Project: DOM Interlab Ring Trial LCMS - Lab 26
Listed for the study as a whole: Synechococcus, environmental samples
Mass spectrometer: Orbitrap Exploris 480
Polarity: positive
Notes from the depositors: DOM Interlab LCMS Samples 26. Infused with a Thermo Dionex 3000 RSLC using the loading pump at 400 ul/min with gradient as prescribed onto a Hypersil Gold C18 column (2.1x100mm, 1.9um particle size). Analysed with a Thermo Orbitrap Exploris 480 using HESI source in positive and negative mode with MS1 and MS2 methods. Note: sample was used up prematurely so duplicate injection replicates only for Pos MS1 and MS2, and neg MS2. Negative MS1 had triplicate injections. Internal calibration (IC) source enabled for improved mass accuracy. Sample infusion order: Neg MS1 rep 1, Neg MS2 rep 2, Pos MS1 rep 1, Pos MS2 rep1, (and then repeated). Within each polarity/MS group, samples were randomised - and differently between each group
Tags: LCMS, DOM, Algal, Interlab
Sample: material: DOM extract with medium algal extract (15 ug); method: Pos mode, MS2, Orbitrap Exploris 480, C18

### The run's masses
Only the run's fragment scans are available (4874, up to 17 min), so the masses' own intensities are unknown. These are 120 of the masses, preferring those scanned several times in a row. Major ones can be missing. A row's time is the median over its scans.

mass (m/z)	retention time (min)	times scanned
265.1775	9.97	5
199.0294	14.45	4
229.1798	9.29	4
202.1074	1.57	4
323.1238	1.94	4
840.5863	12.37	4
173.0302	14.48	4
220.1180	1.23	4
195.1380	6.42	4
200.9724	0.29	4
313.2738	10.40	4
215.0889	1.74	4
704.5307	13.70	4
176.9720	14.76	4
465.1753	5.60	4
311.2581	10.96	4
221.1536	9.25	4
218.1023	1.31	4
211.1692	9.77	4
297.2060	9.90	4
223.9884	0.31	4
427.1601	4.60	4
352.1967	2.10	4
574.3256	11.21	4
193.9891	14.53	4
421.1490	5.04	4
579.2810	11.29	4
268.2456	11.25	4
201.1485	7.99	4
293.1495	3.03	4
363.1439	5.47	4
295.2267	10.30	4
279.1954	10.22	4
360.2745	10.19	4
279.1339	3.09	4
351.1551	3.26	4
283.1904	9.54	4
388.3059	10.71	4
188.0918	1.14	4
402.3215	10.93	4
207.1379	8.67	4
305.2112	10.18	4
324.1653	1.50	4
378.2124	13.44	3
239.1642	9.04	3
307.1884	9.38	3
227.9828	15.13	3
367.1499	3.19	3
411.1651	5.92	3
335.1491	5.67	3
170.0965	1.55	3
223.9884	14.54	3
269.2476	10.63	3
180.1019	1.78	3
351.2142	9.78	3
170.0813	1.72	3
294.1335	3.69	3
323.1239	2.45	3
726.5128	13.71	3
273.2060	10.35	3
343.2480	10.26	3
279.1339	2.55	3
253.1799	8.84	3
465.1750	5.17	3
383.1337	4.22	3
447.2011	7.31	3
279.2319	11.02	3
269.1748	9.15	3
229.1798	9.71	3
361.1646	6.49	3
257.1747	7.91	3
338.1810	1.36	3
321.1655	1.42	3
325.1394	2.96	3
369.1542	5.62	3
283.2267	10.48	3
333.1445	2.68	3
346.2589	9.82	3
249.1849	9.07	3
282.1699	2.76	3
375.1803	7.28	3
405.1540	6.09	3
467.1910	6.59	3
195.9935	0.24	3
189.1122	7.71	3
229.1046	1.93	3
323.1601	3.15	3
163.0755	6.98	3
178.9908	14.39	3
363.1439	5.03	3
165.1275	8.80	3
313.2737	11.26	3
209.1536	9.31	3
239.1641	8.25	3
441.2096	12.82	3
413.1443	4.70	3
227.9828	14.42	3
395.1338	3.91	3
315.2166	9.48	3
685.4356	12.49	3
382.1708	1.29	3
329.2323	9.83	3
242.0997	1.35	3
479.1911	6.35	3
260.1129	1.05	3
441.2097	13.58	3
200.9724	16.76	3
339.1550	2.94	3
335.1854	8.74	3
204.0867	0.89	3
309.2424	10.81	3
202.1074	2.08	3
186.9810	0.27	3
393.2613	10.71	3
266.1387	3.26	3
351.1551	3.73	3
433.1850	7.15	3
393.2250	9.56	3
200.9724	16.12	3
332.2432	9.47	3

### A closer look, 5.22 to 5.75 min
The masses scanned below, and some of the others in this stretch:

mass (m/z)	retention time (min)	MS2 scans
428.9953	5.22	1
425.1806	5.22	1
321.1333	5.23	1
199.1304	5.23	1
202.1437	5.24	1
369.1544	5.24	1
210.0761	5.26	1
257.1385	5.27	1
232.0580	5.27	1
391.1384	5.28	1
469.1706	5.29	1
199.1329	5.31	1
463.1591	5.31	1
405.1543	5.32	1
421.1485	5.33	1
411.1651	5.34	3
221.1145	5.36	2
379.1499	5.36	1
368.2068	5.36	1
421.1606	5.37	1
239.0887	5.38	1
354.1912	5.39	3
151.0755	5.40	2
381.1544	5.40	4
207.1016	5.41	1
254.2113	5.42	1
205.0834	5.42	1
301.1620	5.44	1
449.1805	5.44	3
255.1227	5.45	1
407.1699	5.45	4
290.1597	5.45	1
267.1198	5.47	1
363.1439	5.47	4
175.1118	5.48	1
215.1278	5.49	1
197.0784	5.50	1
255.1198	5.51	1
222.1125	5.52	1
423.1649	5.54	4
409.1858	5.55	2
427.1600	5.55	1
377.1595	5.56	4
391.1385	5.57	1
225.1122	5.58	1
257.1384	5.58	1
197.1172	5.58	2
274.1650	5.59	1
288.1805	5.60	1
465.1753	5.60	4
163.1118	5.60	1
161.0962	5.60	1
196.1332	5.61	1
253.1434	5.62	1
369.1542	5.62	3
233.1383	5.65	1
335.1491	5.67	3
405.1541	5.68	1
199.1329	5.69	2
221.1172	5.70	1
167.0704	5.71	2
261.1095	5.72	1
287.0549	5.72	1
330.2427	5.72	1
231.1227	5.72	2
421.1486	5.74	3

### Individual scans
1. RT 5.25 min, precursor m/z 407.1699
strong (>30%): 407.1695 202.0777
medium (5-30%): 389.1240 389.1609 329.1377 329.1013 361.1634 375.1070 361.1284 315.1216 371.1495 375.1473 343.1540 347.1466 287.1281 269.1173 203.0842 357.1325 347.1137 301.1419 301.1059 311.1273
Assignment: Likely formula C21H26O8 ([M+H]+, ion C21H27O8+).
Peaks:
269.1173 = C17H17O3+
287.1281 = C17H19O4+
311.1273 = C19H19O4+
329.1013 = C18H17O6+
329.1377 = C19H21O5+
343.1540 = C20H23O5+
357.1325 = C20H21O6+
361.1284 = C19H21O7+
371.1495 = C21H23O6+
407.1695 = C21H27O8+ precursor

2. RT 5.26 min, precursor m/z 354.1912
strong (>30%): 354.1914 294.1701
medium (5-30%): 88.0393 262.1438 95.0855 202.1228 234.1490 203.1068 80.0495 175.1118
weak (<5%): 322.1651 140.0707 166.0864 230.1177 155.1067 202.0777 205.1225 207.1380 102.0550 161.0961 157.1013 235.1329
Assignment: Likely formula C18H27NO6 ([M+H]+, ion C18H28NO6+).
Ranked candidates for C18H27NO6 [M+H]+:
COC(=O)CC1C(C(C)=CC=CC(C)C(=O)OC)CNC1C(=O)OC (in silico): 0.14
other: 0.86
Peaks:
80.0495 = C5H6N+
88.0393 = C3H6NO2+
95.0855 = C7H11+
102.0550 = C4H8NO2+
140.0707 = C7H10NO2+
155.1067 = C9H15O2+
157.1013 = C12H13+
161.0961 = C11H13O+
166.0864 = C9H12NO2+
175.1118 = C12H15O+
202.1228 = C13H16NO+
203.1068 = C13H15O2+
205.1225 = C13H17O2+
207.1380 = C13H19O2+
234.1490 = C14H20NO2+
235.1329 = C14H19O3+
262.1438 = C15H20NO3+
294.1701 = C16H24NO4+
322.1651 = C17H24NO5+
354.1914 = C18H28NO6+ precursor

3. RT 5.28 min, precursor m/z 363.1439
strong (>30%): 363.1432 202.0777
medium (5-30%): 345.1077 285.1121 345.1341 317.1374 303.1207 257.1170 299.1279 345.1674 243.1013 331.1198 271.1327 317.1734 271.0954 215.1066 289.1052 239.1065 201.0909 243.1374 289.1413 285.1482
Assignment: Likely formula C19H22O7 ([M+H]+, ion C19H23O7+).
Peaks:
201.0909 = C13H13O2+
215.1066 = C14H15O2+
239.1065 = C16H15O2+
243.1013 = C15H15O3+
243.1374 = C16H19O2+
257.1170 = C16H17O3+
271.1327 = C17H19O3+
285.1121 = C17H17O4+
285.1482 = C18H21O3+
299.1279 = C18H19O4+
317.1374 = C18H21O5+
345.1341 = C19H21O6+
363.1432 = C19H23O7+ precursor

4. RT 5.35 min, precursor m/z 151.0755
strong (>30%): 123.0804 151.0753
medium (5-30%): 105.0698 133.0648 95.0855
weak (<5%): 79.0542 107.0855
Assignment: Ion formula C9H11O2+; adduct and structure open.
Peaks:
95.0855 = C7H11+
105.0698 = C8H9+
123.0804 = C8H11O+
133.0648 = C9H9O+
151.0753 = C9H11O2+ precursor

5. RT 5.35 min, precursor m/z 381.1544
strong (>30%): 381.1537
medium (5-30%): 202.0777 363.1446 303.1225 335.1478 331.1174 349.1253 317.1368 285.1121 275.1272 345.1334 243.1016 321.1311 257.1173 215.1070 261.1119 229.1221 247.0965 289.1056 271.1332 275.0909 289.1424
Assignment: Likely formula C19H24O8 ([M+H]+, ion C19H25O8+).
Peaks:
215.1070 = C14H15O2+
229.1221 = C15H17O2+
243.1016 = C15H15O3+
247.0965 = C14H15O4+
257.1173 = C16H17O3+
261.1119 = C15H17O4+
271.1332 = C17H19O3+
275.0909 = C15H15O5+
275.1272 = C16H19O4+
285.1121 = C17H17O4+
303.1225 = C17H19O5+
331.1174 = C18H19O6+
345.1334 = C19H21O6+
363.1446 = C19H23O7+
381.1537 = C19H25O8+ precursor

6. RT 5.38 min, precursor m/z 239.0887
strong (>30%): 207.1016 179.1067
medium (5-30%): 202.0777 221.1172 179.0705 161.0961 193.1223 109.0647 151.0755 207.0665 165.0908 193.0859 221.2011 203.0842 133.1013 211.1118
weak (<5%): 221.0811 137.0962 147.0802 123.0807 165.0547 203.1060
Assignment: By mass alone: 109.0647 C7H9O+. No formula scored well. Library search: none.

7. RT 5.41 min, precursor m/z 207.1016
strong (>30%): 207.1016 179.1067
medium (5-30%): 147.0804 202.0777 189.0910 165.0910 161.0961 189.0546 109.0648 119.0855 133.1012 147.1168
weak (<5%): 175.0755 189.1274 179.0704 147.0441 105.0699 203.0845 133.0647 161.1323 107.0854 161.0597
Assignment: Ion formula C12H15O3+; adduct and structure open.
Peaks:
105.0699 = C8H9+
107.0854 = C8H11+
109.0648 = C7H9O+
119.0855 = C9H11+
133.0647 = C9H9O+
133.1012 = C10H13+
147.0441 = C9H7O2+
147.0804 = C10H11O+
161.0597 = C10H9O2+
161.0961 = C11H13O+
165.0910 = C10H13O2+
175.0755 = C11H11O2+
179.0704 = C10H11O3+
179.1067 = C11H15O2+
189.0910 = C12H13O2+
207.1016 = C12H15O3+ precursor

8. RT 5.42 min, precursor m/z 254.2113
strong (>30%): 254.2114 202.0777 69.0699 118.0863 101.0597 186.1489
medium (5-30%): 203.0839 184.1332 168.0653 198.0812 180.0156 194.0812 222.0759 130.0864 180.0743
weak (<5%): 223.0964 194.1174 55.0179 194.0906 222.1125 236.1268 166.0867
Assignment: Mass differences fit C5H8 to 186.1489. By mass alone: 130.0864 C6H12NO2+, 118.0863 C5H12NO2+, 101.0597 C5H9O2+, 69.0699 C5H9+, 55.0179 C3H3O+. No formula scored well. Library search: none.

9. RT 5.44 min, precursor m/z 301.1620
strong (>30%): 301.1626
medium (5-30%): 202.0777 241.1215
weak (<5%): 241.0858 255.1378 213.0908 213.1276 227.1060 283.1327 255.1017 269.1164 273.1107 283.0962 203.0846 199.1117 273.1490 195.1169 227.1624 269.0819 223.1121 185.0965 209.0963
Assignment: Mass differences fit C2H2O3 to 227.1624. No formula scored well. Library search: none.

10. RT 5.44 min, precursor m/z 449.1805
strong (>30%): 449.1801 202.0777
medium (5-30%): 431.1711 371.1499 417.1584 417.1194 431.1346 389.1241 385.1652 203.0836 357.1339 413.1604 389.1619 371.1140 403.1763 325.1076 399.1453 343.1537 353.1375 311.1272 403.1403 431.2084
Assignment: Ion formula C23H29O9+; adduct and structure open.
Peaks:
311.1272 = C19H19O4+
343.1537 = C20H23O5+
353.1375 = C21H21O5+
357.1339 = C20H21O6+
371.1499 = C21H23O6+
385.1652 = C22H25O6+
389.1241 = C20H21O8+
413.1604 = C23H25O7+
431.1711 = C23H27O8+
449.1801 = C23H29O9+ precursor

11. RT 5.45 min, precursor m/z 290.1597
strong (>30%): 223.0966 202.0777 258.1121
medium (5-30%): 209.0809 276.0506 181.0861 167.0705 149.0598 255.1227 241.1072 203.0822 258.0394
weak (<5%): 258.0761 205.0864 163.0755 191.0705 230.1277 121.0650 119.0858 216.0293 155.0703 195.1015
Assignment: Likely formula C13H20O6 ([M+NH4]+, ion C13H24NO6+).
Peaks:
149.0598 = C9H9O2+
163.0755 = C10H11O2+
181.0861 = C10H13O3+
205.0864 = C12H13O3+
209.0809 = C11H13O4+
223.0966 = C12H15O4+
241.1072 = C12H17O5+
255.1227 = C13H19O5+

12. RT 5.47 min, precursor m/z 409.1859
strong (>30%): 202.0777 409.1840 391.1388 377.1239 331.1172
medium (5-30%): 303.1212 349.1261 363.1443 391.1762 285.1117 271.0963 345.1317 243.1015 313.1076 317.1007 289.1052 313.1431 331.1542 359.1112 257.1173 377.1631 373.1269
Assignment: Likely formula C21H28O8 ([M+H]+, ion C21H29O8+).
Peaks:
243.1015 = C15H15O3+
257.1173 = C16H17O3+
313.1076 = C18H17O5+
313.1431 = C19H21O4+
331.1172 = C18H19O6+
331.1542 = C19H23O5+
363.1443 = C19H23O7+
391.1762 = C21H27O7+
409.1840 = C21H29O8+ precursor

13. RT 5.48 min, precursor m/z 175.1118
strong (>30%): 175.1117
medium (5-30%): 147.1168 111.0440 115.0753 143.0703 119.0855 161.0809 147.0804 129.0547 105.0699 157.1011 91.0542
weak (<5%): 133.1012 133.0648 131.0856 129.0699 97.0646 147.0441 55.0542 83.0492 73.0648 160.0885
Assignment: Ion formula C12H15O+; adduct and structure open.
Peaks:
55.0542 = C4H7+
73.0648 = C4H9O+
83.0492 = C5H7O+
91.0542 = C7H7+
97.0646 = C6H9O+
105.0699 = C8H9+
119.0855 = C9H11+
129.0699 = C10H9+
131.0856 = C10H11+
133.0648 = C9H9O+
133.1012 = C10H13+
147.0804 = C10H11O+
147.1168 = C11H15+
157.1011 = C12H13+
160.0885 = C11H12O+•
175.1117 = C12H15O+ precursor

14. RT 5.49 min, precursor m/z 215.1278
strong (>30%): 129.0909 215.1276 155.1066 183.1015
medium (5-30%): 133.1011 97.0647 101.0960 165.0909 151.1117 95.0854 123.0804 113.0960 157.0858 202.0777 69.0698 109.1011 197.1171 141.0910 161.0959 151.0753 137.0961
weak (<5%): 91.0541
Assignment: Ion formula C11H19O4+; adduct and structure open.
Peaks:
69.0698 = C5H9+
91.0541 = C7H7+
95.0854 = C7H11+
97.0647 = C6H9O+
101.0960 = C6H13O+
109.1011 = C8H13+
113.0960 = C7H13O+
123.0804 = C8H11O+
129.0909 = C7H13O2+
133.1011 = C10H13+
137.0961 = C9H13O+
141.0910 = C8H13O2+
151.0753 = C9H11O2+
151.1117 = C10H15O+
155.1066 = C9H15O2+
157.0858 = C8H13O3+
161.0959 = C11H13O+
165.0909 = C10H13O2+
183.1015 = C10H15O3+
197.1171 = C11H17O3+
215.1276 = C11H19O4+ precursor

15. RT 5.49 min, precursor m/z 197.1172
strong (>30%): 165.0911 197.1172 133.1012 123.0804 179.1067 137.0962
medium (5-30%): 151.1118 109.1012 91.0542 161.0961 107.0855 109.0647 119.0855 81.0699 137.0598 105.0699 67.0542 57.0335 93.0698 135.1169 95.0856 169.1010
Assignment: Ion formula C11H17O3+; adduct and structure open.
Peaks:
57.0335 = C3H5O+
67.0542 = C5H7+
81.0699 = C6H9+
91.0542 = C7H7+
93.0698 = C7H9+
95.0856 = C7H11+
105.0699 = C8H9+
107.0855 = C8H11+
109.0647 = C7H9O+
109.1012 = C8H13+
119.0855 = C9H11+
123.0804 = C8H11O+
133.1012 = C10H13+
135.1169 = C10H15+
137.0598 = C8H9O2+
137.0962 = C9H13O+
151.1118 = C10H15O+
161.0961 = C11H13O+
165.0911 = C10H13O2+
179.1067 = C11H15O2+
197.1172 = C11H17O3+ precursor

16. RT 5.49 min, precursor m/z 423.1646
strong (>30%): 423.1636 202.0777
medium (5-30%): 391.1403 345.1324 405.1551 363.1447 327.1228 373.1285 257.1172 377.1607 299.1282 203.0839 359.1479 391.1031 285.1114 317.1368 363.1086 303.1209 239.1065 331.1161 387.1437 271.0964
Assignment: Likely formula C21H26O9 ([M+H]+, ion C21H27O9+).
Peaks:
239.1065 = C16H15O2+
257.1172 = C16H17O3+
271.0964 = C16H15O4+
285.1114 = C17H17O4+
299.1282 = C18H19O4+
327.1228 = C19H19O5+
345.1324 = C19H21O6+
359.1479 = C20H23O6+
363.1447 = C19H23O7+
373.1285 = C20H21O7+
387.1437 = C21H23O7+
405.1551 = C21H25O8+
423.1636 = C21H27O9+ precursor

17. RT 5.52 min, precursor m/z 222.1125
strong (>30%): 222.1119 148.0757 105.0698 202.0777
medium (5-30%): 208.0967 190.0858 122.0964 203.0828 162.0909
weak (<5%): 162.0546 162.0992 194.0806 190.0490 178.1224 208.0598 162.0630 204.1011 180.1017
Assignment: Likely formula C12H15NO3 ([M+H]+, ion C12H16NO3+).
Ranked candidates for C12H15NO3 [M+H]+:
methyl 3-oxo-3-(2-phenylethylamino)propanoate, COC(=O)CC(=O)NCCc1ccccc1: 0.18
O=C(O)CCC(=O)NCCc1ccccc1: 0.04
other: 0.78
Peaks:
105.0698 = C8H9+
122.0964 = C8H12N+
148.0757 = C9H10NO+
162.0909 = C10H12NO+
190.0858 = C11H12NO2+
208.0967 = C11H14NO3+
222.1119 = C12H16NO3+ precursor

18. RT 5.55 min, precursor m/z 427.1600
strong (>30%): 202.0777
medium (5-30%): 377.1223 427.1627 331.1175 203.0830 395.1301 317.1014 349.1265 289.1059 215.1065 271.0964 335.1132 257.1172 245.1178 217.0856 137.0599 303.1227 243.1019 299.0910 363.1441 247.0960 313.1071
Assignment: Ion formula C20H27O10+; adduct and structure open.
Peaks:
137.0599 = C8H9O2+
215.1065 = C14H15O2+
217.0856 = C13H13O3+
243.1019 = C15H15O3+
245.1178 = C15H17O3+
247.0960 = C14H15O4+
257.1172 = C16H17O3+
299.0910 = C17H15O5+
303.1227 = C17H19O5+
313.1071 = C18H17O5+
317.1014 = C17H17O6+
331.1175 = C18H19O6+
335.1132 = C17H19O7+
363.1441 = C19H23O7+
377.1223 = C19H21O8+
427.1627 = C20H27O10+ precursor

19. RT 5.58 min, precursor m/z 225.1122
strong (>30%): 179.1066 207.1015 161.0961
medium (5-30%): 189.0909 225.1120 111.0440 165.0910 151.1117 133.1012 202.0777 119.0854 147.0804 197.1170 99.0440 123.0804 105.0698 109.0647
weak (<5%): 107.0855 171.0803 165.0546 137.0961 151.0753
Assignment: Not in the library, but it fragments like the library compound (CC(C(=O)O)=C1CCC2(C)CCC(O)C(C)C2C1=O) offset by -42.0470 = -C3H6. So [M+H]+ of C12H16O4. The scaffold is a hypothesis.
Peaks:
105.0698 = C8H9+
107.0855 = C8H11+
109.0647 = C7H9O+
119.0854 = C9H11+
123.0804 = C8H11O+
133.1012 = C10H13+
137.0961 = C9H13O+
147.0804 = C10H11O+
151.1117 = C10H15O+
161.0961 = C11H13O+
165.0910 = C10H13O2+
179.1066 = C11H15O2+
189.0909 = C12H13O2+
207.1015 = C12H15O3+
225.1120 = C12H17O4+ precursor

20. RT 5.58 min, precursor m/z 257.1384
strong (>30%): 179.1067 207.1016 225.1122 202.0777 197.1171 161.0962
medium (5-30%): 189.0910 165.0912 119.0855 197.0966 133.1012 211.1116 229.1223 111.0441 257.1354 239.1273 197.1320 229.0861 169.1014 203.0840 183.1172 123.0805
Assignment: Likely formula C13H20O5 ([M+H]+, ion C13H21O5+).
Peaks:
111.0441 = C6H7O2+
119.0855 = C9H11+
123.0805 = C8H11O+
133.1012 = C10H13+
161.0962 = C11H13O+
165.0912 = C10H13O2+
179.1067 = C11H15O2+
189.0910 = C12H13O2+
197.1171 = C11H17O3+
207.1016 = C12H15O3+
225.1122 = C12H17O4+
239.1273 = C13H19O4+
257.1354 = C13H21O5+ precursor

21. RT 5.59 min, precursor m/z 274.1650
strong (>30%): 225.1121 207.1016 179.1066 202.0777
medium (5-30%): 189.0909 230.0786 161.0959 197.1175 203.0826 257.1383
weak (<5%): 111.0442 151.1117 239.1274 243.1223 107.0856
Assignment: Elutes with scan 20, and together they fit one molecule, C13H20O5, as [M+H]+ there and [M+NH4]+ here. So this ion is probably C13H24NO5+.
Ranked candidates for C13H20O5 [M+NH4]+:
methyl 7-(3-hydroxy-2,5-dioxocyclopentyl)heptanoate, COC(=O)CCCCCCC1C(=O)CC(O)C1=O: 0.21
methyl 8-oxo-8-(5-oxooxolan-2-yl)octanoate, COC(=O)CCCCCCC(=O)C1CCC(=O)O1: 0.05
COC(=O)CCC(=O)CCCCC1CCC(=O)O1 (in silico): 0.03
other: 0.71
Peaks:
111.0442 = C6H7O2+
161.0959 = C11H13O+
179.1066 = C11H15O2+
189.0909 = C12H13O2+
197.1175 = C11H17O3+
207.1016 = C12H15O3+
225.1121 = C12H17O4+
257.1383 = C13H21O5+

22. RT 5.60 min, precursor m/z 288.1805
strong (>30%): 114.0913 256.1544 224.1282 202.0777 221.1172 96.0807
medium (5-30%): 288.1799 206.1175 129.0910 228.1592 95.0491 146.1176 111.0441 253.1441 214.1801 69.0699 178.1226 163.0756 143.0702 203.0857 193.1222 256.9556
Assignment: Likely formula C14H25NO5 ([M+H]+, ion C14H26NO5+). Class: Fatty Acyls.
Ranked candidates for C14H25NO5 [M+H]+:
COC(=O)CCCCCNC(=O)CCCCCC(=O)O (in silico): 0.10
COC(=O)CCCCCNC(=O)CCCCC(=O)OC (in silico): 0.05
other: 0.85
Peaks:
69.0699 = C5H9+
95.0491 = C6H7O+
96.0807 = C6H10N+
111.0441 = C6H7O2+
114.0913 = C6H12NO+
129.0910 = C7H13O2+
143.0702 = C7H11O3+
146.1176 = C7H16NO2+
178.1226 = C11H16NO+
193.1222 = C12H17O2+
206.1175 = C12H16NO2+
214.1801 = C12H24NO2+
221.1172 = C13H17O3+
224.1282 = C12H18NO3+
228.1592 = C12H22NO3+
253.1441 = C14H21O4+
256.1544 = C13H22NO4+
288.1799 = C14H26NO5+ precursor

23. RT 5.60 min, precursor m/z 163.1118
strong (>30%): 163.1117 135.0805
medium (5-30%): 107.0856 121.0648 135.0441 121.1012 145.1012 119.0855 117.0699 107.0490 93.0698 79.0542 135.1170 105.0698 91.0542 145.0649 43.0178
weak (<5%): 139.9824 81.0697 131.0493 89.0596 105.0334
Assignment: Ion formula C11H15O+; adduct and structure open.
Peaks:
43.0178 = C2H3O+
79.0542 = C6H7+
81.0697 = C6H9+
91.0542 = C7H7+
93.0698 = C7H9+
105.0334 = C7H5O+
105.0698 = C8H9+
107.0490 = C7H7O+
107.0856 = C8H11+
117.0699 = C9H9+
119.0855 = C9H11+
121.0648 = C8H9O+
121.1012 = C9H13+
135.0805 = C9H11O+
135.1170 = C10H15+
145.1012 = C11H13+
163.1117 = C11H15O+ precursor

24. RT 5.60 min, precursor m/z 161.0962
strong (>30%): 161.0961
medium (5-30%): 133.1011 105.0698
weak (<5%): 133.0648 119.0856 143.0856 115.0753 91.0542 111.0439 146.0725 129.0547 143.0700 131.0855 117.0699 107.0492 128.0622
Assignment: Ion formula C11H13O+; adduct and structure open.
Peaks:
91.0542 = C7H7+
105.0698 = C8H9+
107.0492 = C7H7O+
117.0699 = C9H9+
119.0856 = C9H11+
131.0855 = C10H11+
133.0648 = C9H9O+
133.1011 = C10H13+
143.0856 = C11H11+
146.0725 = C10H10O+•
161.0961 = C11H13O+ precursor

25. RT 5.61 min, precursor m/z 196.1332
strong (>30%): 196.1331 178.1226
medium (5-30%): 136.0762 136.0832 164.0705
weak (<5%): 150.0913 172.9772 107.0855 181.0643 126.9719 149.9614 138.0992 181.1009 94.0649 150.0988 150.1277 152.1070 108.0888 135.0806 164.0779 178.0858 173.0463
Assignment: Ion formula C11H18NO2+; adduct and structure open. This scan alone may not settle the call.
Peaks:
107.0855 = C8H11+
136.0762 = C8H10NO+
150.0913 = C9H12NO+
178.1226 = C11H16NO+
196.1331 = C11H18NO2+ precursor

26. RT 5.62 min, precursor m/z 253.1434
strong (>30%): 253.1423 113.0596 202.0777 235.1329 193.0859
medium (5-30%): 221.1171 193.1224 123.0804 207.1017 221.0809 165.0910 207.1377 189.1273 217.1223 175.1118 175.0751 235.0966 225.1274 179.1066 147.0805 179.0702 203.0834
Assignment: Ion formula C14H21O4+; adduct and structure open.
Peaks:
113.0596 = C6H9O2+
123.0804 = C8H11O+
147.0805 = C10H11O+
165.0910 = C10H13O2+
175.0751 = C11H11O2+
175.1118 = C12H15O+
179.0702 = C10H11O3+
179.1066 = C11H15O2+
189.1273 = C13H17O+
193.0859 = C11H13O3+
193.1224 = C12H17O2+
207.1017 = C12H15O3+
207.1377 = C13H19O2+
217.1223 = C14H17O2+
221.1171 = C13H17O3+
235.1329 = C14H19O3+
253.1423 = C14H21O4+ precursor

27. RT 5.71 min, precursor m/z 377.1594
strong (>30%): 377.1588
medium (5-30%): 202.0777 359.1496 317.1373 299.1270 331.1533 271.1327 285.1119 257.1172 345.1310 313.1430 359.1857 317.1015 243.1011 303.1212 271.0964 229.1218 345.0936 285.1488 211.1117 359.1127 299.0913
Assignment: Ion formula C20H25O7+; adduct and structure open.
Peaks:
211.1117 = C15H15O+
229.1218 = C15H17O2+
243.1011 = C15H15O3+
257.1172 = C16H17O3+
271.0964 = C16H15O4+
271.1327 = C17H19O3+
285.1119 = C17H17O4+
285.1488 = C18H21O3+
299.0913 = C17H15O5+
299.1270 = C18H19O4+
313.1430 = C19H21O4+
317.1015 = C17H17O6+
331.1533 = C19H23O5+
359.1496 = C20H23O6+
377.1588 = C20H25O7+ precursor

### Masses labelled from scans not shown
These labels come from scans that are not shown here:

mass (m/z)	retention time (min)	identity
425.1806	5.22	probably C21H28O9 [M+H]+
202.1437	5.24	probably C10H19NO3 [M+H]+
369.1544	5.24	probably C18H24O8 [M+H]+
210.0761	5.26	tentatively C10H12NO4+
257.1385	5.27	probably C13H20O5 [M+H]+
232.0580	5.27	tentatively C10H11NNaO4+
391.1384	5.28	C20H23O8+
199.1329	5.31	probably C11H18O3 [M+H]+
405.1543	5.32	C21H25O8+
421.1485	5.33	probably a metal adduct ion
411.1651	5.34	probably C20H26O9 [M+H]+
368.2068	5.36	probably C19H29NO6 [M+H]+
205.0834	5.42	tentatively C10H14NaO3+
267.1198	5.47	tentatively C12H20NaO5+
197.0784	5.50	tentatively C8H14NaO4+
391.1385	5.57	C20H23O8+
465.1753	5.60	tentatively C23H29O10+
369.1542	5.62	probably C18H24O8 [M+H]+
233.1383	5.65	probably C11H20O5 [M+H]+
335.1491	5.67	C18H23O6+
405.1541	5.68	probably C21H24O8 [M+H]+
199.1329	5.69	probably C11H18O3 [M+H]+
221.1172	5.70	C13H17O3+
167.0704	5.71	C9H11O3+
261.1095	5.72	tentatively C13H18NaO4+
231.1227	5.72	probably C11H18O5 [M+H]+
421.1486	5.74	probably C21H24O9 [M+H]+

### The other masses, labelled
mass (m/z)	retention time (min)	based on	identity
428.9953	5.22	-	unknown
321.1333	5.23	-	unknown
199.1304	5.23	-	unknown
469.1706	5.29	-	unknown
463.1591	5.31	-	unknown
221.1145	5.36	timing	probably [M+Na]+ of the molecule that gives 199.1329 (C11H18O3)
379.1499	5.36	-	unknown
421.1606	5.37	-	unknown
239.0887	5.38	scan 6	unknown
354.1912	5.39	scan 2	probably C18H27NO6 [M+H]+
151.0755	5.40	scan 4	C9H11O2+
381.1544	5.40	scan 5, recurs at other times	probably C19H24O8 [M+H]+ (perhaps background, or a peak's tail)
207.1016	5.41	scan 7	C12H15O3+
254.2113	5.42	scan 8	unknown
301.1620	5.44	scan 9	unknown
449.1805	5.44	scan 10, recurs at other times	C23H29O9+ (perhaps background, or a peak's tail)
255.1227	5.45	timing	probably [M+H-H2O]+ of the molecule that gives 290.1597 (C13H20O6)
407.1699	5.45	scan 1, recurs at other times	probably C21H26O8 [M+H]+ (perhaps background, or a peak's tail)
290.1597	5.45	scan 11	probably C13H20O6 [M+NH4]+
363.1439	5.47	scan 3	probably C19H22O7 [M+H]+
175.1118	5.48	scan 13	C12H15O+
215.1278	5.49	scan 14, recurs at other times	C11H19O4+ (perhaps background, or a peak's tail)
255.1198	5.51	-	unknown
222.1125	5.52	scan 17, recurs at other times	probably C12H15NO3 [M+H]+ (perhaps background, or a peak's tail)
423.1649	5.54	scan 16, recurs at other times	probably C21H26O9 [M+H]+ (perhaps background, or a peak's tail)
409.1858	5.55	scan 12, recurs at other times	probably C21H28O8 [M+H]+ (perhaps background, or a peak's tail)
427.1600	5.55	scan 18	C20H27O10+
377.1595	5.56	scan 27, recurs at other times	C20H25O7+ (perhaps background, or a peak's tail)
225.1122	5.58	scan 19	probably C12H16O4 [M+H]+
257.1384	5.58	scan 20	probably C13H20O5 [M+H]+
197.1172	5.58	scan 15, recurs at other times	C11H17O3+ (perhaps background, or a peak's tail)
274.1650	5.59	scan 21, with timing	probably [M+NH4]+ of the molecule that gives 257.1384 (C13H20O5)
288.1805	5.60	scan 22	probably C14H25NO5 [M+H]+
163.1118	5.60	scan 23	C11H15O+
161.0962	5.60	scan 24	C11H13O+
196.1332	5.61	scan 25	probably C11H18NO2+
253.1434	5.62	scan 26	C14H21O4+
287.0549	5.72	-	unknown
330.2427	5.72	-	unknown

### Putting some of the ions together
- At 5.31 min, 2 masses probably come from one molecule, C11H18O3: 199.1329 [M+H]+ and 221.1145 [M+Na]+.
- At 5.45 min, 2 masses probably come from one molecule, C13H20O6: 290.1597 [M+NH4]+ and 255.1227 [M+H-H2O]+.
- At 5.58 min, 2 masses probably come from one molecule, C13H20O5: 257.1384 [M+H]+ and 274.1650 [M+NH4]+.